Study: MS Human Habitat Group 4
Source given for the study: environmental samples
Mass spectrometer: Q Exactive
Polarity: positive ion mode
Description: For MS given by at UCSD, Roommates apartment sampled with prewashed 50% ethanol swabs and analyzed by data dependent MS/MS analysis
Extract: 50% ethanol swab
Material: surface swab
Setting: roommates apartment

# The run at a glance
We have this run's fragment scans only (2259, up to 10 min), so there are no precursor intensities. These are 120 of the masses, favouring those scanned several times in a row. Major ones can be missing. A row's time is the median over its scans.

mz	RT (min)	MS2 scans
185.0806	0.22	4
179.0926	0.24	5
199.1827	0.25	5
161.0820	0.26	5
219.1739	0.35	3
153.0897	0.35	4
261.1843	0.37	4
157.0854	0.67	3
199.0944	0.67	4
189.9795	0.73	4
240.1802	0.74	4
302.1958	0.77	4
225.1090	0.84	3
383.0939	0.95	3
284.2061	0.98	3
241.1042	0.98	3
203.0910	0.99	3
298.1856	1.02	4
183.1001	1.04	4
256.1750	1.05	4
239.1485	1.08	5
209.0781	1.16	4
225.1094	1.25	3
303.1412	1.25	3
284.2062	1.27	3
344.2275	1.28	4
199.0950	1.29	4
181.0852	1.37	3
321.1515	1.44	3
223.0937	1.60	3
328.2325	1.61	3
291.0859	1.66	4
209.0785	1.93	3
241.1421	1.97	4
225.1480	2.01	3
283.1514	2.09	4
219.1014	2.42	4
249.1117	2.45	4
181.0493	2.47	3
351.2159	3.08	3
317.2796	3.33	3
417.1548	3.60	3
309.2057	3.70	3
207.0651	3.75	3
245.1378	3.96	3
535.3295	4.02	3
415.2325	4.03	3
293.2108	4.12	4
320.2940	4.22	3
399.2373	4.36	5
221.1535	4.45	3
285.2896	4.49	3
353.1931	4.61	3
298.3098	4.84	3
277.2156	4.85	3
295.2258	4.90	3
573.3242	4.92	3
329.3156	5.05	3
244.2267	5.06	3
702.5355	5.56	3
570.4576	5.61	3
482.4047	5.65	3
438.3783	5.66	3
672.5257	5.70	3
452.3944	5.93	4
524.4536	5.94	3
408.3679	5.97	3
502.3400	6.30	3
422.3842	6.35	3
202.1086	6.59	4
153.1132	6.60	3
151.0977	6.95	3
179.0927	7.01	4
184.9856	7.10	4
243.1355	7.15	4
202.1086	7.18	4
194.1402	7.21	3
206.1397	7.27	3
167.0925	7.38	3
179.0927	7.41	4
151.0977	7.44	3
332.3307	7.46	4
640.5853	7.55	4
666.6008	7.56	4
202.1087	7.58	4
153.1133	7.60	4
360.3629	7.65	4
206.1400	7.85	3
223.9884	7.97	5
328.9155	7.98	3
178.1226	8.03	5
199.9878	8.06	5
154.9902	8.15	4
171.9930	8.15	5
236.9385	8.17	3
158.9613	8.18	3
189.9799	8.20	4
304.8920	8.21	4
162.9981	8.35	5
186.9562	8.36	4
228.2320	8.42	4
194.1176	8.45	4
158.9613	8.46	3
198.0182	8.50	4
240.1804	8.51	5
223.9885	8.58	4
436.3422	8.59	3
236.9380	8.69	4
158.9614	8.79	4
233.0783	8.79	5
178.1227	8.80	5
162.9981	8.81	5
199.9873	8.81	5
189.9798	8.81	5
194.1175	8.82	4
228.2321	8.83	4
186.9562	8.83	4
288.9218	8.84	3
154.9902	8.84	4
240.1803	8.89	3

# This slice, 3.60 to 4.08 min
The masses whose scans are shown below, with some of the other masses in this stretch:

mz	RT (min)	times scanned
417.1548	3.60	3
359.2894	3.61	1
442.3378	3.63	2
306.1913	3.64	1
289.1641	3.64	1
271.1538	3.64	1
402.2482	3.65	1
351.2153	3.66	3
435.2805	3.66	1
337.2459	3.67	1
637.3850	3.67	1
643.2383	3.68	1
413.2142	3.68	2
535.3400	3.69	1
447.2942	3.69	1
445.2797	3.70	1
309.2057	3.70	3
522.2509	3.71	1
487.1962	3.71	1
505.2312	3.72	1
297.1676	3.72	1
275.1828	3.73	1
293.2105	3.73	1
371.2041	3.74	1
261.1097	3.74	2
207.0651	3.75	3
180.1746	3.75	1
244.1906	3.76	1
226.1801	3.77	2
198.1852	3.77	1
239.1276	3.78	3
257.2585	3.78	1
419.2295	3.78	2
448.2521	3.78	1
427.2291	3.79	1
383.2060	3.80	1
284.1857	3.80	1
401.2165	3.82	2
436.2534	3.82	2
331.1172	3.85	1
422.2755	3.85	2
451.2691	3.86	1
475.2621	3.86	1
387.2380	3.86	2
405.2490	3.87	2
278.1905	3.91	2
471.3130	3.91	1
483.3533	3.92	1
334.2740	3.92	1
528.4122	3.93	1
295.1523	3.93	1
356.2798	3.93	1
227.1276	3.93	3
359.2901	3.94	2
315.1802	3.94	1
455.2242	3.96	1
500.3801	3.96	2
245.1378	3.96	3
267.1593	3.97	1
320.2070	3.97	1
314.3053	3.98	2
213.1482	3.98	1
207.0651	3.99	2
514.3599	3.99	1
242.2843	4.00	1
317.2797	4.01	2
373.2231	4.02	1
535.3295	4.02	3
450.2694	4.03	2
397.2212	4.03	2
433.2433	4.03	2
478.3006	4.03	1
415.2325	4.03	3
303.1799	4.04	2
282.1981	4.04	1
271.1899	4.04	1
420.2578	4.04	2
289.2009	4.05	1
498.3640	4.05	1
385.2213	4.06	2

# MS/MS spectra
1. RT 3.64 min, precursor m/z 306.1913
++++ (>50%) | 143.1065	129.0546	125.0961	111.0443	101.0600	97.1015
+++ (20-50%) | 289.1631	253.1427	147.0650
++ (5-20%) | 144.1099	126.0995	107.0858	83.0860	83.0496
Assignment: Tentatively Mono(2-ethyl-5-carboxypentyl) adipate, CCC(CCCC(=O)O)COC(=O)CCCCC(=O)O or a related isomer (C14H24O6, [M+NH4]+). (p = 0.51).
Structure candidates for C14H24O6 [M+NH4]+, most likely first:
- Mono(2-ethyl-5-carboxypentyl) adipate, CCC(CCCC(=O)O)COC(=O)CCCCC(=O)O: 11%
- 2-hydroxy-2-(4-hydroxyheptyl)-1,3-dioxonane-4,9-dione, CCCC(O)CCCC1(O)OC(=O)CCCCC(=O)O1: 4%
- none of these: 85%

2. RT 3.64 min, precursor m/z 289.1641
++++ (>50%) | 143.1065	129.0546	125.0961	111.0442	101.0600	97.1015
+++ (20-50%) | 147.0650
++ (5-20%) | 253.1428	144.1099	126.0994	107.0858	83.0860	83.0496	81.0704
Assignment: Comes out with scan 1, and the two masses fit one molecule, C14H24O6, as [M+NH4]+ there and [M+H]+ here. That would make the ion C14H25O6+.

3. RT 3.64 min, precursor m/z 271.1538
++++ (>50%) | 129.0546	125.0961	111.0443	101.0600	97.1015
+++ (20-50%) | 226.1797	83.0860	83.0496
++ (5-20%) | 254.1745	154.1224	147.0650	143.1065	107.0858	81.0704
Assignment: Appears at about the same time as scan 1, and the two masses fit one molecule, C14H24O6, as [M+NH4]+ there and [M+H-H2O]+ here. That would make the ion C14H23O5+.

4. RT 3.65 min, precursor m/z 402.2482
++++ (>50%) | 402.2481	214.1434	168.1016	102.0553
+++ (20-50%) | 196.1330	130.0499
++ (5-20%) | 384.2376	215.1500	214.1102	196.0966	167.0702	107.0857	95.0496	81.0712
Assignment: Likely formula C20H35NO7 ([M+H]+, ion C20H36NO7+). (p = 0.86).
Structure candidates, most likely first:
- Botcinin E, CCCCC(O)C=CC(=O)OC1C(C)OC2(C)C(O)C(C)C(=O)OC2C1C as [M+NH4]+: 7%
- O=C(O)CCCCCCCCCCCCCC(=O)NC(CCC(=O)O)C(=O)O as [M+H]+ (in silico): 5%
- none of these: 88%

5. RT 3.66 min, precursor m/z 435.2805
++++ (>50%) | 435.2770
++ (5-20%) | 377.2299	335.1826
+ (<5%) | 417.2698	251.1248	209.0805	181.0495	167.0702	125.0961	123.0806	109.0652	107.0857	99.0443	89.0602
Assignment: Candidate ion formulas, none certain: C19H39N4O7+, score 0.53. Top candidate: [M+H]+ of C19H38N4O7. By mass alone: 125.0961 C8H13O+, 123.0806 C8H11O+, 109.0652 C7H9O+, 107.0857 C8H11+, 89.0602 C4H9O2+.

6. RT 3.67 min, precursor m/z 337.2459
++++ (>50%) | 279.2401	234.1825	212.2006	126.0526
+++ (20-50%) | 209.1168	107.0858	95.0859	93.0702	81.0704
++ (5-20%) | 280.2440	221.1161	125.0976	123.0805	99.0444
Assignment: By mass alone: 123.0805 C8H11O+, 107.0858 C8H11+, 95.0859 C7H11+, 93.0702 C7H9+, 81.0704 C6H9+.

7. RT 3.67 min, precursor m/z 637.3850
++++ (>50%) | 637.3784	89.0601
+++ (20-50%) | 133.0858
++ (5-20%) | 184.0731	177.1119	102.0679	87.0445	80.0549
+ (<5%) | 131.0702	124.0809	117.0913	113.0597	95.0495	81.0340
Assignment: By mass alone: 133.0858 C6H13O3+, 117.0913 C6H13O2+, 89.0601 C4H9O2+, 87.0445 C4H7O2+, 81.0340 C5H5O+.

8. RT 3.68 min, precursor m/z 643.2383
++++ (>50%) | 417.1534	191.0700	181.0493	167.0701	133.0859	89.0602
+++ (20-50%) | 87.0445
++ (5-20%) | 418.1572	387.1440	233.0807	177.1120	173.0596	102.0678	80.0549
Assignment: Likely formula C33H38O13 ([M+H]+, ion C33H39O13+). (p = 0.71)

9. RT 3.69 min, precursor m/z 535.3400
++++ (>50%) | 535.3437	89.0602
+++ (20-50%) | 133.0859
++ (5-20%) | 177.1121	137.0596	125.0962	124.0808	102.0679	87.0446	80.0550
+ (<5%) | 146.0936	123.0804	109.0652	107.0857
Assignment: Candidate ion formulas, none certain: C27H52O8P+, score 0.36. By mass alone: 133.0859 C6H13O3+, 125.0962 C8H13O+, 123.0804 C8H11O+, 89.0602 C4H9O2+, 87.0446 C4H7O2+.

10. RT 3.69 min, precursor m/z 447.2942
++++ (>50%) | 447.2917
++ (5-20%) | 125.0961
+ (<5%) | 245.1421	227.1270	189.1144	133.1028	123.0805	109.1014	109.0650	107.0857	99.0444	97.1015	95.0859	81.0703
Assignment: By mass alone: 125.0961 C8H13O+, 123.0805 C8H11O+, 107.0857 C8H11+, 99.0444 C5H7O2+, 97.1015 C7H13+.

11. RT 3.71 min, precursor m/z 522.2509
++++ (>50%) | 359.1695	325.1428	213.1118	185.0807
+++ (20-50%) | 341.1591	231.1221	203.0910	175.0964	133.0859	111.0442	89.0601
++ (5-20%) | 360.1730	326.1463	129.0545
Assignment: By mass alone: 133.0859 C6H13O3+, 129.0545 C6H9O3+, 111.0442 C6H7O2+, 89.0601 C4H9O2+.

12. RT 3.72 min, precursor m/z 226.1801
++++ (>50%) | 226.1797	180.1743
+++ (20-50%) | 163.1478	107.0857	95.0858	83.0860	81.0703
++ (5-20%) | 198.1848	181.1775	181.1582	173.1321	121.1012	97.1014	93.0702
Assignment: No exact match. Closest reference: Brassylic acid, O=C(O)CCCCCCCCCCCC(=O)O ([M+H-H2O]+ 227.1642), shifted by -0.9840 (+HN -O). Ion formula C13H24NO2+. Reads as O replaced by NH (such as acid to amide). The link is tentative.

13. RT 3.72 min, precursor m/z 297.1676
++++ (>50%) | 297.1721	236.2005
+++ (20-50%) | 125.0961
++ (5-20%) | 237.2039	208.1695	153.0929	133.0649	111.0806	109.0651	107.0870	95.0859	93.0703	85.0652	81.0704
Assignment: By mass alone: 125.0961 C8H13O+, 111.0806 C7H11O+, 95.0859 C7H11+, 85.0652 C5H9O+, 81.0704 C6H9+.

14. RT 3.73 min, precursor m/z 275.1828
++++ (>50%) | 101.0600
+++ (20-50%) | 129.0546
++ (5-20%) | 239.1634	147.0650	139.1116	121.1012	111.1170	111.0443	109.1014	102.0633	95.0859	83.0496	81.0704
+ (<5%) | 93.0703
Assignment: By mass alone: 121.1012 C9H13+, 111.1170 C8H15+, 109.1014 C8H13+, 95.0859 C7H11+, 81.0704 C6H9+.

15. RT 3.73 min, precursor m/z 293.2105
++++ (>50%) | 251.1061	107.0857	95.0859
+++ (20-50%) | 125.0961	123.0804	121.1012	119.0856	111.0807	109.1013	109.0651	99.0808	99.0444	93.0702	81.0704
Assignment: Likely formula C18H28O3 ([M+H]+, ion C18H29O3+). (p = 0.89)

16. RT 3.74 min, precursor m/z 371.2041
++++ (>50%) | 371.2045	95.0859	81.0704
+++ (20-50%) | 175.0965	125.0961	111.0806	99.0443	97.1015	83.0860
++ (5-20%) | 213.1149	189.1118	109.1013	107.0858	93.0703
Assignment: Candidate ion formulas, none certain: C17H32NaO7+, score 0.08. By mass alone: 125.0961 C8H13O+, 99.0443 C5H7O2+, 95.0859 C7H11+, 83.0860 C6H11+, 81.0704 C6H9+.

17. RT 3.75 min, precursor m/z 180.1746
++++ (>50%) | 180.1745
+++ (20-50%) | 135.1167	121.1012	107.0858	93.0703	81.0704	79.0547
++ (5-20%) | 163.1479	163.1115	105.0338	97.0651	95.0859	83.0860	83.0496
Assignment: Composition C12H22N+; not identified further. Possibly formed in the source. (p = 1.00)

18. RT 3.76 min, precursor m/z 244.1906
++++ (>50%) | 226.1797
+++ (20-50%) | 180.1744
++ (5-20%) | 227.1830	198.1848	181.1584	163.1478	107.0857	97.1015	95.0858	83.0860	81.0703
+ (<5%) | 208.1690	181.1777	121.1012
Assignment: Likely formula C13H25NO3 ([M+H]+, ion C13H26NO3+). (p = 0.97). Class: Fatty Acyls.
Structure candidates for C13H25NO3 [M+H]+, most likely first:
- 13-amino-13-oxotridecanoic acid, NC(=O)CCCCCCCCCCCC(=O)O (in silico): 21%
- none of these: 79%

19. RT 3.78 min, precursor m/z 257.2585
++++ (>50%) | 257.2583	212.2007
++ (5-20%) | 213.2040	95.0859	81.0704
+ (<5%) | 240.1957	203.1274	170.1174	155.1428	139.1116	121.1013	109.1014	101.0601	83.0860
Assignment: Likely N-[3-(dimethylamino)propyl]decanamide, CCCCCCCCCC(=O)NCCCN(C)C (C15H32N2O, [M+H]+). (p = 0.76). Class: Fatty Acyls.
Structure candidates for C15H32N2O [M+H]+, most likely first:
- N-[3-(dimethylamino)propyl]decanamide, CCCCCCCCCC(=O)NCCCN(C)C: 76%
- none of these: 24%

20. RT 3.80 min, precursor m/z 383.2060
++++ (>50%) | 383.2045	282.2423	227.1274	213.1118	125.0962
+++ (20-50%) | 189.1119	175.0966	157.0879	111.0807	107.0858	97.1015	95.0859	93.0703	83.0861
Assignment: By mass alone: 125.0962 C8H13O+, 111.0807 C7H11O+, 97.1015 C7H13+, 95.0859 C7H11+, 83.0861 C6H11+.

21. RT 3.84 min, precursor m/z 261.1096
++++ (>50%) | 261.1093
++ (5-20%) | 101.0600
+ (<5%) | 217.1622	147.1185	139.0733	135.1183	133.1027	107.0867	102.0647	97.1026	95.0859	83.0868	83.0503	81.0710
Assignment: Best ion formula, uncertain: C13H18NaO4+. (p = 0.81).
Structure candidates for C13H18O4 [M+Na]+, most likely first:
- diethyl 3,4-dimethylidenecyclopentane-1,1-dicarboxylate, C=C1CC(C(=O)OCC)(C(=O)OCC)CC1=C: 11%
- Ethyl 3-(3,4-dimethoxyphenyl)propionate, CCOC(=O)CCc1ccc(OC)c(OC)c1: 9%
- none of these: 80%

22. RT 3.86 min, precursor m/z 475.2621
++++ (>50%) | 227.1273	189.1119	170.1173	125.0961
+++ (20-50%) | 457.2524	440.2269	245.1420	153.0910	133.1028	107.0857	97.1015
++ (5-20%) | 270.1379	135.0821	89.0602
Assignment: Neutral losses: H2O to 457.2524, H2O + NH3 to 440.2269. By mass alone: 125.0961 C8H13O+, 107.0857 C8H11+, 97.1015 C7H13+, 89.0602 C4H9O2+.

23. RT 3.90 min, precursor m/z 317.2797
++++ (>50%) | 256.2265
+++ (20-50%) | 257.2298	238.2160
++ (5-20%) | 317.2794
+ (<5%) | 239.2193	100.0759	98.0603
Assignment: Best ion formula, uncertain: C17H37N2O3+. (p = 0.51).
Structure candidates for C17H36N2O3 [M+H]+, most likely first:
- C[N+](C)([O-])CCCNC(=O)CCCCCCCCCCCO (in silico): 7%
- CCCCCCCCCC(O)CC(=O)NCCC[N+](C)(C)[O-] (in silico): 3%
- none of these: 90%

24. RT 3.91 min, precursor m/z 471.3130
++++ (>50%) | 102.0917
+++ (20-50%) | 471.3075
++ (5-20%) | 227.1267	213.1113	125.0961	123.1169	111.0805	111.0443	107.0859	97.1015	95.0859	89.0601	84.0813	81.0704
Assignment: By mass alone: 125.0961 C8H13O+, 123.1169 C9H15+, 107.0859 C8H11+, 102.0917 C5H12NO+, 81.0704 C6H9+.

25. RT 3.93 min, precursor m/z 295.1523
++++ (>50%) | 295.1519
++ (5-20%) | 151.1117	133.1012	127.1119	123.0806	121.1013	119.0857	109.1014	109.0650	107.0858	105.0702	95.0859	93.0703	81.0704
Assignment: Neutral losses: C6H10O5 to 133.1012. By mass alone: 133.1012 C10H13+, 109.1014 C8H13+, 107.0858 C8H11+, 95.0859 C7H11+, 81.0704 C6H9+.

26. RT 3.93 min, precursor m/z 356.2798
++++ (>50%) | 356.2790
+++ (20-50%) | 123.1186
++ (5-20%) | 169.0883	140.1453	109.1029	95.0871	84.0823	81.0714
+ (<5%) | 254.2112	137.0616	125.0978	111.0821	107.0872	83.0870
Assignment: Composition C20H38NO4+; not identified further. A better scan would help confirm this.

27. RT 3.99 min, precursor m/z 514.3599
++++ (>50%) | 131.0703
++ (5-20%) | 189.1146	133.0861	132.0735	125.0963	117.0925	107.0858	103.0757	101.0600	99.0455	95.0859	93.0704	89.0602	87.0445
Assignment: Likely formula C24H48O10 ([M+NH4]+, ion C24H52NO10+). A better scan would help confirm this. (p = 0.79)

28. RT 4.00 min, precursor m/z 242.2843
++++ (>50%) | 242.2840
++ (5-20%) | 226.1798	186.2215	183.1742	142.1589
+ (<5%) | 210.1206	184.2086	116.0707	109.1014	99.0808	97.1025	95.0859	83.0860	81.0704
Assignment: Composition C16H36N+; not identified further.

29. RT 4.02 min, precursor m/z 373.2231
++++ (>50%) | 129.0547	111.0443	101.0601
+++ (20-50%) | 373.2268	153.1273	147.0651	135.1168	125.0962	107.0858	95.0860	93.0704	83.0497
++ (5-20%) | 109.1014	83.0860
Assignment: Candidate ion formulas, none certain: C19H33O7+, score 0.68; C20H29N4O3+, score 0.13. Top candidate: [M+H]+ of C19H32O7. By mass alone: 135.1168 C10H15+, 129.0547 C6H9O3+, 111.0443 C6H7O2+, 107.0858 C8H11+, 101.0601 C5H9O2+.

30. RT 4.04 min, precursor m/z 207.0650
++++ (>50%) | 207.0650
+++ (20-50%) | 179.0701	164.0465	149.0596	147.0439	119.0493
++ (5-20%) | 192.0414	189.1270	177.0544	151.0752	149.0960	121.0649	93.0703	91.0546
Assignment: Composition C11H11O4+; not identified further. (p = 1.00)

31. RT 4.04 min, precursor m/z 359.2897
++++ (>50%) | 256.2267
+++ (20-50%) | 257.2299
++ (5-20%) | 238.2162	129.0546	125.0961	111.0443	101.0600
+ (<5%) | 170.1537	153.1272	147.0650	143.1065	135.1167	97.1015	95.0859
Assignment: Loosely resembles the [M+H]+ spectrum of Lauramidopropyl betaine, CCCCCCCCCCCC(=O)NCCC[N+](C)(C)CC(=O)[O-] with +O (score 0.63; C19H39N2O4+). Candidate ion formulas, none certain: C19H39N2O4+, score 0.51. Top candidate: [M+H]+ of C19H38N2O4. By mass alone: 129.0546 C6H9O3+, 125.0961 C8H13O+, 111.0443 C6H7O2+, 101.0600 C5H9O2+.

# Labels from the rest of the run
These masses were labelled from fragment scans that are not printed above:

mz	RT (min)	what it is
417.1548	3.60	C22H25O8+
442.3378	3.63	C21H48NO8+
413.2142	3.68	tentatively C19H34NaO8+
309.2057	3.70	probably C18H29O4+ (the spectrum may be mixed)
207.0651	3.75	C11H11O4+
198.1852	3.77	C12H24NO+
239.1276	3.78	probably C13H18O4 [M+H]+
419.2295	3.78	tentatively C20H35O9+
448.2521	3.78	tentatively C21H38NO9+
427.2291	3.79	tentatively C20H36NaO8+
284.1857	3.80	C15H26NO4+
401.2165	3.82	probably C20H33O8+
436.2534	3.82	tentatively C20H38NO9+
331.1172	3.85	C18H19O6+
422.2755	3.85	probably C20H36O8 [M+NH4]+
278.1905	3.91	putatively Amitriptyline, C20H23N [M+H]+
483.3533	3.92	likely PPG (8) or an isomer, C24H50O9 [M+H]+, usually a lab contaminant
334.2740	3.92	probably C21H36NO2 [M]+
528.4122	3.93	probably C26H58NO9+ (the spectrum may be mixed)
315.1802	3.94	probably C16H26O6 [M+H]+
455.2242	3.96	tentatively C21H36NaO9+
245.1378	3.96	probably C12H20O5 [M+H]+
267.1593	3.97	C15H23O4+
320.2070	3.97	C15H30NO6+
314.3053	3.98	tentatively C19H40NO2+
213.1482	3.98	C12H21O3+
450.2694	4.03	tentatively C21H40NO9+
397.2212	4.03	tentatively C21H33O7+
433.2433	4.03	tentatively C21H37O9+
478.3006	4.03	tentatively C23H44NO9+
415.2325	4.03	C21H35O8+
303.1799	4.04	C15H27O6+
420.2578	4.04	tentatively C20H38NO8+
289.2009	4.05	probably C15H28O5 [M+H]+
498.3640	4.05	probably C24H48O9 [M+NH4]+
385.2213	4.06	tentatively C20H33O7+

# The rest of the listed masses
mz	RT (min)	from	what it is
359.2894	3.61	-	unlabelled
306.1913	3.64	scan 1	tentatively Mono(2-ethyl-5-carboxypentyl) adipate or an isomer, C14H24O6 [M+NH4]+, usually a lab contaminant
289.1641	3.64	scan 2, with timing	probably [M+H]+ of the molecule that gives 306.1913 (tentatively Mono(2-ethyl-5-carboxypentyl) adipate or an isomer), usually a lab contaminant
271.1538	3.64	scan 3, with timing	probably [M+H-H2O]+ of the molecule that gives 306.1913 (tentatively Mono(2-ethyl-5-carboxypentyl) adipate or an isomer), usually a lab contaminant
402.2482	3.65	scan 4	probably C20H35NO7 [M+H]+
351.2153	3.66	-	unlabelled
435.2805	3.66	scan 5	unlabelled
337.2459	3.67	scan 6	unlabelled
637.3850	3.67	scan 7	unlabelled
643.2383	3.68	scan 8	probably C33H38O13 [M+H]+
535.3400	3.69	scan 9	unlabelled
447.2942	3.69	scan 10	unlabelled
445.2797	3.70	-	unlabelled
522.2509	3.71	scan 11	unlabelled
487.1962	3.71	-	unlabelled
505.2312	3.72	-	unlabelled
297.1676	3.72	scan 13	unlabelled
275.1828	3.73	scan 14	unlabelled
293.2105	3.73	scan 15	probably C18H28O3 [M+H]+
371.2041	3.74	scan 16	unlabelled
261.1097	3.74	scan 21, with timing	probably [M+Na]+ of the molecule that gives 239.1276 (C13H18O4)
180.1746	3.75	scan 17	C12H22N+
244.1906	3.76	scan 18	probably C13H25NO3 [M+H]+
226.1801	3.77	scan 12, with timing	probably [M+H-H2O]+ of the molecule that gives 244.1906 (C13H25NO3)
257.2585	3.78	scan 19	likely N-[3-(dimethylamino)propyl]decanamide, C15H32N2O [M+H]+, usually a lab contaminant
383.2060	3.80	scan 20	unlabelled
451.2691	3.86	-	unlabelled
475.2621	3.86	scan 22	unlabelled
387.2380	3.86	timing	probably [M+H-H2O]+ of the molecule that gives 422.2755 (C20H36O8)
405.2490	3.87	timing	probably [M+H]+ of the molecule that gives 422.2755 (C20H36O8)
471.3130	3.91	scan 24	unlabelled
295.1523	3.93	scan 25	unlabelled
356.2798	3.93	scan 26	probably C20H38NO4+
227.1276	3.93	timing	probably [M+H-H2O]+ of the molecule that gives 245.1378 (C12H20O5)
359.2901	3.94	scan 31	unlabelled
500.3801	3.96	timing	probably [M+NH4]+ of the molecule that gives 483.3533 (likely PPG (8) or an isomer), usually a lab contaminant
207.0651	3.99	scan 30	C11H11O4+
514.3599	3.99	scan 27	probably C24H48O10 [M+NH4]+
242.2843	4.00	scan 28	probably C16H36N+
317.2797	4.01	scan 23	tentatively C17H37N2O3+
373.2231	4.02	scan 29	unlabelled
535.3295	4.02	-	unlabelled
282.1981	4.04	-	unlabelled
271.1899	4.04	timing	probably [M+H-H2O]+ of the molecule that gives 289.2009 (C15H28O5)

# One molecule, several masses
- At 3.64 min, 3 masses probably come from one molecule, tentatively Mono(2-ethyl-5-carboxypentyl) adipate or an isomer (C14H24O6), usually a lab contaminant: 306.1913 [M+NH4]+, 289.1641 [M+H]+ and 271.1538 [M+H-H2O]+.
- At 3.76 min, 2 masses probably come from one molecule, C13H25NO3: 244.1906 [M+H]+ and 226.1801 [M+H-H2O]+.
- At 3.78 min, 2 masses probably come from one molecule, C13H18O4: 239.1276 [M+H]+ and 261.1097 [M+Na]+.
- At 3.85 min, 3 masses probably come from one molecule, C20H36O8: 422.2755 [M+NH4]+, 405.2490 [M+H]+ and 387.2380 [M+H-H2O]+.
- At 3.92 min, 2 masses probably come from one molecule, likely PPG (8) or an isomer (C24H50O9), usually a lab contaminant: 483.3533 [M+H]+ and 500.3801 [M+NH4]+.
- At 3.96 min, 2 masses probably come from one molecule, C12H20O5: 245.1378 [M+H]+ and 227.1276 [M+H-H2O]+.
- At 4.05 min, 2 masses probably come from one molecule, C15H28O5: 289.2009 [M+H]+ and 271.1899 [M+H-H2O]+.